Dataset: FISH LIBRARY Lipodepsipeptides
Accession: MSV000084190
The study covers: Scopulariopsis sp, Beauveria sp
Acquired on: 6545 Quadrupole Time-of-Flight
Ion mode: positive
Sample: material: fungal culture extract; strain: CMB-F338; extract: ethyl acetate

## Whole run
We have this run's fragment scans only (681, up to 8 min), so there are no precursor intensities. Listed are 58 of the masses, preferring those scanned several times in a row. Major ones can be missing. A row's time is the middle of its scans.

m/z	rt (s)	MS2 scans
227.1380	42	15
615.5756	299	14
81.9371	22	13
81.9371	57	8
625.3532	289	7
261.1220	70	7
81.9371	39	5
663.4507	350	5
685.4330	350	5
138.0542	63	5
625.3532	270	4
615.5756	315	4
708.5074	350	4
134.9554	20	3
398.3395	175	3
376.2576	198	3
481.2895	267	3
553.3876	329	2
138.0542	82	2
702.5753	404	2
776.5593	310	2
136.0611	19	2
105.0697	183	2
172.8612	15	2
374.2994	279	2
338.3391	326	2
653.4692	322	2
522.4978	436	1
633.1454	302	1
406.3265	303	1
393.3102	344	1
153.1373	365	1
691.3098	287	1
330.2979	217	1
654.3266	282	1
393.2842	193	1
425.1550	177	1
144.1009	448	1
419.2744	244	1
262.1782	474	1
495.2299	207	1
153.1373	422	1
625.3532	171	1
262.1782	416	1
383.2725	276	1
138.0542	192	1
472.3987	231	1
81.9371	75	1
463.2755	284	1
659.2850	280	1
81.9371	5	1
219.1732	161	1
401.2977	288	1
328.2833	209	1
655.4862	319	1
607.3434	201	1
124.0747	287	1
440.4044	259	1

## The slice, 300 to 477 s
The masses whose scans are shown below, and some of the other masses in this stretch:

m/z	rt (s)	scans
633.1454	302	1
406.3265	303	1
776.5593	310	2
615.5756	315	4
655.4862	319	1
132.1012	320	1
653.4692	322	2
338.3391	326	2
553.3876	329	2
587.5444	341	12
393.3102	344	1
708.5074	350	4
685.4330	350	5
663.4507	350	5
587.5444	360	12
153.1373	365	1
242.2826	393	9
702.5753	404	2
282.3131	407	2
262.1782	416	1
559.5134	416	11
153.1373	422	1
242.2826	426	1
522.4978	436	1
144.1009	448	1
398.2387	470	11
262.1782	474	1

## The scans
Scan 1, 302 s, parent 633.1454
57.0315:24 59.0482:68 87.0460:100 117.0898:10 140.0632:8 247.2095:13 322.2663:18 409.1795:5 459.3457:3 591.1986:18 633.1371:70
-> Small ions: 59.0482 C3H7O+, 57.0315 C3H5O+.

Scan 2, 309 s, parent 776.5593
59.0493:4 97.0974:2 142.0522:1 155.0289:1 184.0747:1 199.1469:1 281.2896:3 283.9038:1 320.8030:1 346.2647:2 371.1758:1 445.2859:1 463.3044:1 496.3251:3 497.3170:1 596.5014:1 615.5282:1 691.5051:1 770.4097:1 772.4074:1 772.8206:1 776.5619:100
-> Mass differences fit C6H12O6 to 596.5014. Small ions: 59.0493 C3H7O+.

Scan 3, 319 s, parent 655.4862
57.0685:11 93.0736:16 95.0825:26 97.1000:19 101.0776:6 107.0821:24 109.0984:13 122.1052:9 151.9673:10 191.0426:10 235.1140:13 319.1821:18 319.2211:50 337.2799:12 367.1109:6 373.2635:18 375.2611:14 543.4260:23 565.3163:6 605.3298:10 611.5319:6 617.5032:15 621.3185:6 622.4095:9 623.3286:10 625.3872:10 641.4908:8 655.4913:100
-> Small ions: 97.1000 C7H13+, 57.0685 C4H9+.

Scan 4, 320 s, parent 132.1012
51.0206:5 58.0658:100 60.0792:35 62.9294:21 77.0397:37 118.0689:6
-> The ion is C6H14NO2+. A better scan would help confirm this.
Fragment ions: 58.0658 = C3H8N+; 60.0792 = C3H10N+
Candidates, with the chance of each: Alanine betaine, CC(C(=O)[O-])[N+](C)(C)C as [M+H]+, p=0.30; (2-methoxy-2-oxoethyl)-trimethylazanium, COC(=O)C[N+](C)(C)C as [M]+, p=0.06; Beta-alanine betaine, C[N+](C)(C)CCC(=O)[O-] as [M+H]+, p=0.04; (3-hydroxy-2-oxopropyl)-trimethylazanium, C[N+](C)(C)CC(=O)CO as [M]+, p=0.03; not listed, p=0.57

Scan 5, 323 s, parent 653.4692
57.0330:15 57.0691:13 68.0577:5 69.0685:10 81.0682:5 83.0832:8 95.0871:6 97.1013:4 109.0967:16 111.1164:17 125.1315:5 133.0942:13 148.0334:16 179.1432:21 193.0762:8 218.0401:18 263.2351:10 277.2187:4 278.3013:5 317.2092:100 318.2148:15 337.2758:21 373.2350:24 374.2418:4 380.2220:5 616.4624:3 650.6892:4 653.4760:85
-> Small ions: 125.1315 C9H17+, 111.1164 C8H15+, 95.0871 C7H11+, 69.0685 C5H9+, 57.0691 C4H9+, 57.0330 C3H5O+.

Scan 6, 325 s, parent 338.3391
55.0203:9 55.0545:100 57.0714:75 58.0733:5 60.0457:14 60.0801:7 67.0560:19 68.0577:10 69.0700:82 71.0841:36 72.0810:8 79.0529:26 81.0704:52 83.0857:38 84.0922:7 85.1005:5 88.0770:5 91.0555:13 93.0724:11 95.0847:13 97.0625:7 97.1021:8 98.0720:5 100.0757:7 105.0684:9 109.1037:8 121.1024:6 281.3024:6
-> C22H44NO+; most likely C22H43NO as [M+H]+. No structure assigned.
Fragment ions: 55.0545 = C4H7+; 57.0714 = C4H9+; 60.0457 = C2H6NO+; 60.0801 = C3H10N+; 69.0700 = C5H9+; 71.0841 = C5H11+; 72.0810 = C4H10N+; 79.0529 = C6H7+; 81.0704 = C6H9+; 83.0857 = C6H11+; 85.1005 = C6H13+; 88.0770 = C4H10NO+; 91.0555 = C7H7+; 95.0847 = C7H11+; 97.0625 = C6H9O+; 97.1021 = C7H13+; 100.0757 = C5H10NO+; 105.0684 = C8H9+; 121.1024 = C9H13+

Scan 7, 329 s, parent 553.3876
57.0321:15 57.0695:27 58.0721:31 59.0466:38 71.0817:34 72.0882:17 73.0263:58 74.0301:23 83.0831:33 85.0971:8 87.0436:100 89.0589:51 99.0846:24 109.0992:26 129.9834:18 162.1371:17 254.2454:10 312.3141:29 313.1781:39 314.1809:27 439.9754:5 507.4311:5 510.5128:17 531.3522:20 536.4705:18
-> Best ion formula, uncertain: C30H58NaO5S+. This ion alone may not settle the call.
Fragment ions: 57.0321 = C3H5O+; 57.0695 = C4H9+; 73.0263 = C3H5O2+; 87.0436 = C4H7O2+; 313.1781 = C15H30NaO3S+

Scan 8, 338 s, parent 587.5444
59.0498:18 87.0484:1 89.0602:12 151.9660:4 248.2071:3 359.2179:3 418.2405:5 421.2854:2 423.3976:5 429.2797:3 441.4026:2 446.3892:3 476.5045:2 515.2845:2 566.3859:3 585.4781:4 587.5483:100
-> Best ion formula, uncertain: C36H72N2NaO2+. This ion alone may not settle the call.
Fragment ions: 59.0498 = C3H7O+; 423.3976 = C26H51N2O2+; 441.4026 = C29H54NaO+; 587.5483 = C36H72N2NaO2+ (precursor)

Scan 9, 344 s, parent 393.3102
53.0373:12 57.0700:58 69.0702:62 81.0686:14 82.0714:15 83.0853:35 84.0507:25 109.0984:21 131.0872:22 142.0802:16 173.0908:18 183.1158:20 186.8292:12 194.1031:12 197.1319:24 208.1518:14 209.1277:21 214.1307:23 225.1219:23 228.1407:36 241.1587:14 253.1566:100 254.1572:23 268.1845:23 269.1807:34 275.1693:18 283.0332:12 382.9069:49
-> Best ion formula, uncertain: C28H41O+. This spectrum alone may not be enough to confirm it. Much of the strong signal is not assigned to this ion.

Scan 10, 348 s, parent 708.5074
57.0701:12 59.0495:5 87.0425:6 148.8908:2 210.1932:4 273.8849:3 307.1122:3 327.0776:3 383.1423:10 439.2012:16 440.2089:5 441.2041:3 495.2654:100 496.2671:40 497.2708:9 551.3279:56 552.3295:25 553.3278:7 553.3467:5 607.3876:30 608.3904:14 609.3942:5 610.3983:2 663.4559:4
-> Small ions: 87.0425 C4H7O2+, 57.0701 C4H9+.

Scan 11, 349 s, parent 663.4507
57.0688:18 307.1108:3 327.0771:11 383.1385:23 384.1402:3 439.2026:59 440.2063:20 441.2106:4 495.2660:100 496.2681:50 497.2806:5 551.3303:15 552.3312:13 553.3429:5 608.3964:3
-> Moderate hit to Tris(2,4-di-tert-butylphenyl)phosphate, CC(C)(C)c1ccc(OP(=O)(Oc2ccc(C(C)(C)C)cc2C(C)(C)C)Oc2ccc(C(C)(C)C)cc2C(C)(C)C)c(C(C)(C)C)c1; C42H63O4P as [M+H]+. The formula is firmer than the structure.
Fragment ions: 383.1385 = C22H24O4P+; 439.2026 = C26H32O4P+; 495.2660 = C30H40O4P+; 551.3303 = C34H48O4P+

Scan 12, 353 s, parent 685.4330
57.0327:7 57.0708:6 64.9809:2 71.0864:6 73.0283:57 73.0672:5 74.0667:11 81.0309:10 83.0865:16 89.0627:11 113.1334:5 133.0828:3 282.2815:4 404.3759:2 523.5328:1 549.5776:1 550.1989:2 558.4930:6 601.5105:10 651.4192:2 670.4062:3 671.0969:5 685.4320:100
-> Comes out with scan 11, and together they fit one molecule, C42H63O4P, as [M+H]+ there and [M+Na]+ here. That would make the ion C42H63NaO4P+.

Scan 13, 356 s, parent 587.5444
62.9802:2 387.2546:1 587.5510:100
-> The ion is C36H72N2NaO2+. This ion alone may not settle the call.

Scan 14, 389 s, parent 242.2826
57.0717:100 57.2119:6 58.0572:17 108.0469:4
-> The ion is C16H36N+. Much of the strong signal is not assigned to this ion.

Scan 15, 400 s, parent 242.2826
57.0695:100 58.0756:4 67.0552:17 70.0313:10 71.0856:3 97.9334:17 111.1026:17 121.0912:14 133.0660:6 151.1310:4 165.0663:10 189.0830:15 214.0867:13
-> The ion is C16H36N+.

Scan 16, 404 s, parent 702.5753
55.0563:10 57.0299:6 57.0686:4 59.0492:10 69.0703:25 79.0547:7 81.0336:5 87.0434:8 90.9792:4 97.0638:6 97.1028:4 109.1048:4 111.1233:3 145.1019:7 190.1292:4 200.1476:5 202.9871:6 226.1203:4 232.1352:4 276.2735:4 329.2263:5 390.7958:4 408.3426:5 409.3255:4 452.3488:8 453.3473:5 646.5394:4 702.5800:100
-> Small ions: 87.0434 C4H7O2+, 79.0547 C6H7+, 69.0703 C5H9+, 59.0492 C3H7O+, 57.0686 C4H9+.

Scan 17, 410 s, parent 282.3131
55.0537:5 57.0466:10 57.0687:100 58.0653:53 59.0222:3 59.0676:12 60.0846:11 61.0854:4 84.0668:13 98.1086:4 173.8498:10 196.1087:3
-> Best ion formula, uncertain: C19H40N+. A better scan would help confirm this.
Fragment ions: 55.0537 = C4H7+; 57.0687 = C4H9+; 58.0653 = C3H8N+

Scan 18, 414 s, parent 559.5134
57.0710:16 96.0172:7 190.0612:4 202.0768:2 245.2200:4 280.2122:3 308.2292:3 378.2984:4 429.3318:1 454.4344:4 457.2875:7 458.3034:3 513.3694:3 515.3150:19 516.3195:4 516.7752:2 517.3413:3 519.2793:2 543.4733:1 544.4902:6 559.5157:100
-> Small ions: 96.0172 C3H2N3O+, 57.0710 C4H9+.

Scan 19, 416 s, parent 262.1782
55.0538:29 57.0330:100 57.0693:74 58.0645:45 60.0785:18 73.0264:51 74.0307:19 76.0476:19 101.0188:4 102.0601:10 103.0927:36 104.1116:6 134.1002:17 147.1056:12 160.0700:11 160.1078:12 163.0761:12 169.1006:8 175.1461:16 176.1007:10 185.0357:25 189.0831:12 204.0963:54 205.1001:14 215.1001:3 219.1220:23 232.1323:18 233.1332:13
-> Best ion formula, uncertain: C16H24NO2+.
Fragment ions: 55.0538 = C4H7+; 57.0330 = C3H5O+; 57.0693 = C4H9+; 58.0645 = C3H8N+; 73.0264 = C3H5O2+; 163.0761 = C10H11O2+; 169.1006 = C13H13+; 175.1461 = C13H19+; 232.1323 = C14H18NO2+

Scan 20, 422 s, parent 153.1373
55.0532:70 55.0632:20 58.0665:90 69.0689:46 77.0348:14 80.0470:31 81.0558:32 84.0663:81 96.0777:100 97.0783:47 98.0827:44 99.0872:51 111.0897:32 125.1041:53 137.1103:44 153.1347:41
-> The ion is C9H17N2+. A better scan would help confirm this.
Fragment ions: 55.0532 = C4H7+; 58.0665 = C3H8N+; 69.0689 = C5H9+; 111.0897 = C6H11N2+

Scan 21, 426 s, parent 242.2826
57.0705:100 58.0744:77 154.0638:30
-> The ion is C16H36N+. Much of the strong signal is not assigned to this ion.

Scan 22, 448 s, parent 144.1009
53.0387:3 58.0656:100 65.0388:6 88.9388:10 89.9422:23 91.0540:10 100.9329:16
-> The ion is C7H14NO2+.
Fragment ions: 58.0656 = C3H8N+; 65.0388 = C5H5+; 91.0540 = C7H7+

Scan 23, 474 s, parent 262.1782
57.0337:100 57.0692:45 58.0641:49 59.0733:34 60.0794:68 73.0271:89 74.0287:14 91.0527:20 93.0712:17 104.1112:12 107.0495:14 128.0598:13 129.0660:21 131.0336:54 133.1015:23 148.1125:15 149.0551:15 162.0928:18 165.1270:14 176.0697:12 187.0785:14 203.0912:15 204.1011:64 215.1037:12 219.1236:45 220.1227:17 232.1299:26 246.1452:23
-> Best ion formula, uncertain: C16H24NO2+.
Fragment ions: 57.0337 = C3H5O+; 57.0692 = C4H9+; 58.0641 = C3H8N+; 60.0794 = C3H10N+; 73.0271 = C3H5O2+; 91.0527 = C7H7+; 93.0712 = C7H9+; 107.0495 = C7H7O+; 133.1015 = C10H13+; 148.1125 = C10H14N+; 165.1270 = C11H17O+; 176.0697 = C10H10NO2+; 204.1011 = C12H14NO2+; 232.1299 = C14H18NO2+; 246.1452 = C15H20NO2+

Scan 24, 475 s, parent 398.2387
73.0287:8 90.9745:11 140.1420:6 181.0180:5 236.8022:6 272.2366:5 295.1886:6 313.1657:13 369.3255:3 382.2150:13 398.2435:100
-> Small ions: 140.1420 C9H18N+, 73.0287 C3H5O2+.

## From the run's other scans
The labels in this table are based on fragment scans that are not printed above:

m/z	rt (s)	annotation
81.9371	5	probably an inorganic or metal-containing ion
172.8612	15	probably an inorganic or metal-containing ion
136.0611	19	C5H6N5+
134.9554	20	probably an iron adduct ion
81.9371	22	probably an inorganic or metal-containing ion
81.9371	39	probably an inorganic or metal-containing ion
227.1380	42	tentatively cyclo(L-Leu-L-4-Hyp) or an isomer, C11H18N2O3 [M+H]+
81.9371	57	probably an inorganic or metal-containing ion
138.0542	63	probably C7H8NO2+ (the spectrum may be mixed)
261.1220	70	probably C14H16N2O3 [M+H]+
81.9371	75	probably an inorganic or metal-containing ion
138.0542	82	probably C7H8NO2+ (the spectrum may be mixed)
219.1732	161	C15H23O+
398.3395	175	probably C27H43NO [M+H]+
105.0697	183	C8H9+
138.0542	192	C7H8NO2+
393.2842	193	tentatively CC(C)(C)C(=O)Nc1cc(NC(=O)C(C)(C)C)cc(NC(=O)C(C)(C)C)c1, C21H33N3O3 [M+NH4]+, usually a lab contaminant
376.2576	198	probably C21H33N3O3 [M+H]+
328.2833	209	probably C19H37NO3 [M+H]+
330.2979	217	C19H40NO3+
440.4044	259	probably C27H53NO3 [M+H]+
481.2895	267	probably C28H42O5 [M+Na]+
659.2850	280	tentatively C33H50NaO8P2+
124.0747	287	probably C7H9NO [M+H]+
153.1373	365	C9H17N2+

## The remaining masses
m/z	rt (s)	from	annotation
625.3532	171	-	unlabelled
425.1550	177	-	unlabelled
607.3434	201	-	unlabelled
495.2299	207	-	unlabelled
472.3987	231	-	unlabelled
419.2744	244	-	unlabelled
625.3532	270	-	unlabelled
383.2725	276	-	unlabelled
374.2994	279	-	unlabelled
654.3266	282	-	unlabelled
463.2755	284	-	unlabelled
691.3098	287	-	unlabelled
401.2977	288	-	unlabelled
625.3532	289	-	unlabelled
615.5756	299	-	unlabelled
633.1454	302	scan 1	unlabelled
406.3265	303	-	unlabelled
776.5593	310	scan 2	unlabelled
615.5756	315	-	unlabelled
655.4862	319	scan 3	unlabelled
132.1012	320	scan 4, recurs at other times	probably C6H14NO2+ (perhaps background, or a peak's tail)
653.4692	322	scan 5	unlabelled
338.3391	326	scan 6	probably C22H43NO [M+H]+
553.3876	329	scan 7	tentatively C30H58NaO5S+
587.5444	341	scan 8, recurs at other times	tentatively C36H72N2NaO2+ (perhaps background, or a peak's tail)
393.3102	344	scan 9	tentatively C28H41O+ (the spectrum may be mixed)
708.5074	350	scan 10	unlabelled
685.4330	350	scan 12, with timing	probably [M+Na]+ of the molecule that gives 663.4507 (tentatively Tris(2,4-di-tert-butylphenyl)phosphate or an isomer), usually a lab contaminant
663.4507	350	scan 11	tentatively Tris(2,4-di-tert-butylphenyl)phosphate or an isomer, C42H63O4P [M+H]+, usually a lab contaminant
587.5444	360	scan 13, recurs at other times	probably C36H72N2NaO2+ (perhaps background, or a peak's tail)
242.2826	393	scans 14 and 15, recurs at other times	probably C16H36N+ (the spectrum may be mixed) (perhaps background, or a peak's tail)
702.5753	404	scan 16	unlabelled
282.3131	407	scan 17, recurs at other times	tentatively C19H40N+ (perhaps background, or a peak's tail)
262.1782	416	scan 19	tentatively C16H24NO2+
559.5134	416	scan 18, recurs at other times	unlabelled (perhaps background, or a peak's tail)
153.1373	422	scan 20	probably C9H17N2+
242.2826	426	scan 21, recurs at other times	probably C16H36N+ (the spectrum may be mixed) (perhaps background, or a peak's tail)
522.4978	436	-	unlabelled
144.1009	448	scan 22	C7H14NO2+
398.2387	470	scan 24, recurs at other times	unlabelled (perhaps background, or a peak's tail)
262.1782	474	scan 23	tentatively C16H24NO2+

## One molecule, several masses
- At 350 s, 2 masses probably come from one molecule, tentatively Tris(2,4-di-tert-butylphenyl)phosphate or an isomer (C42H63O4P), usually a lab contaminant: 663.4507 [M+H]+ and 685.4330 [M+Na]+.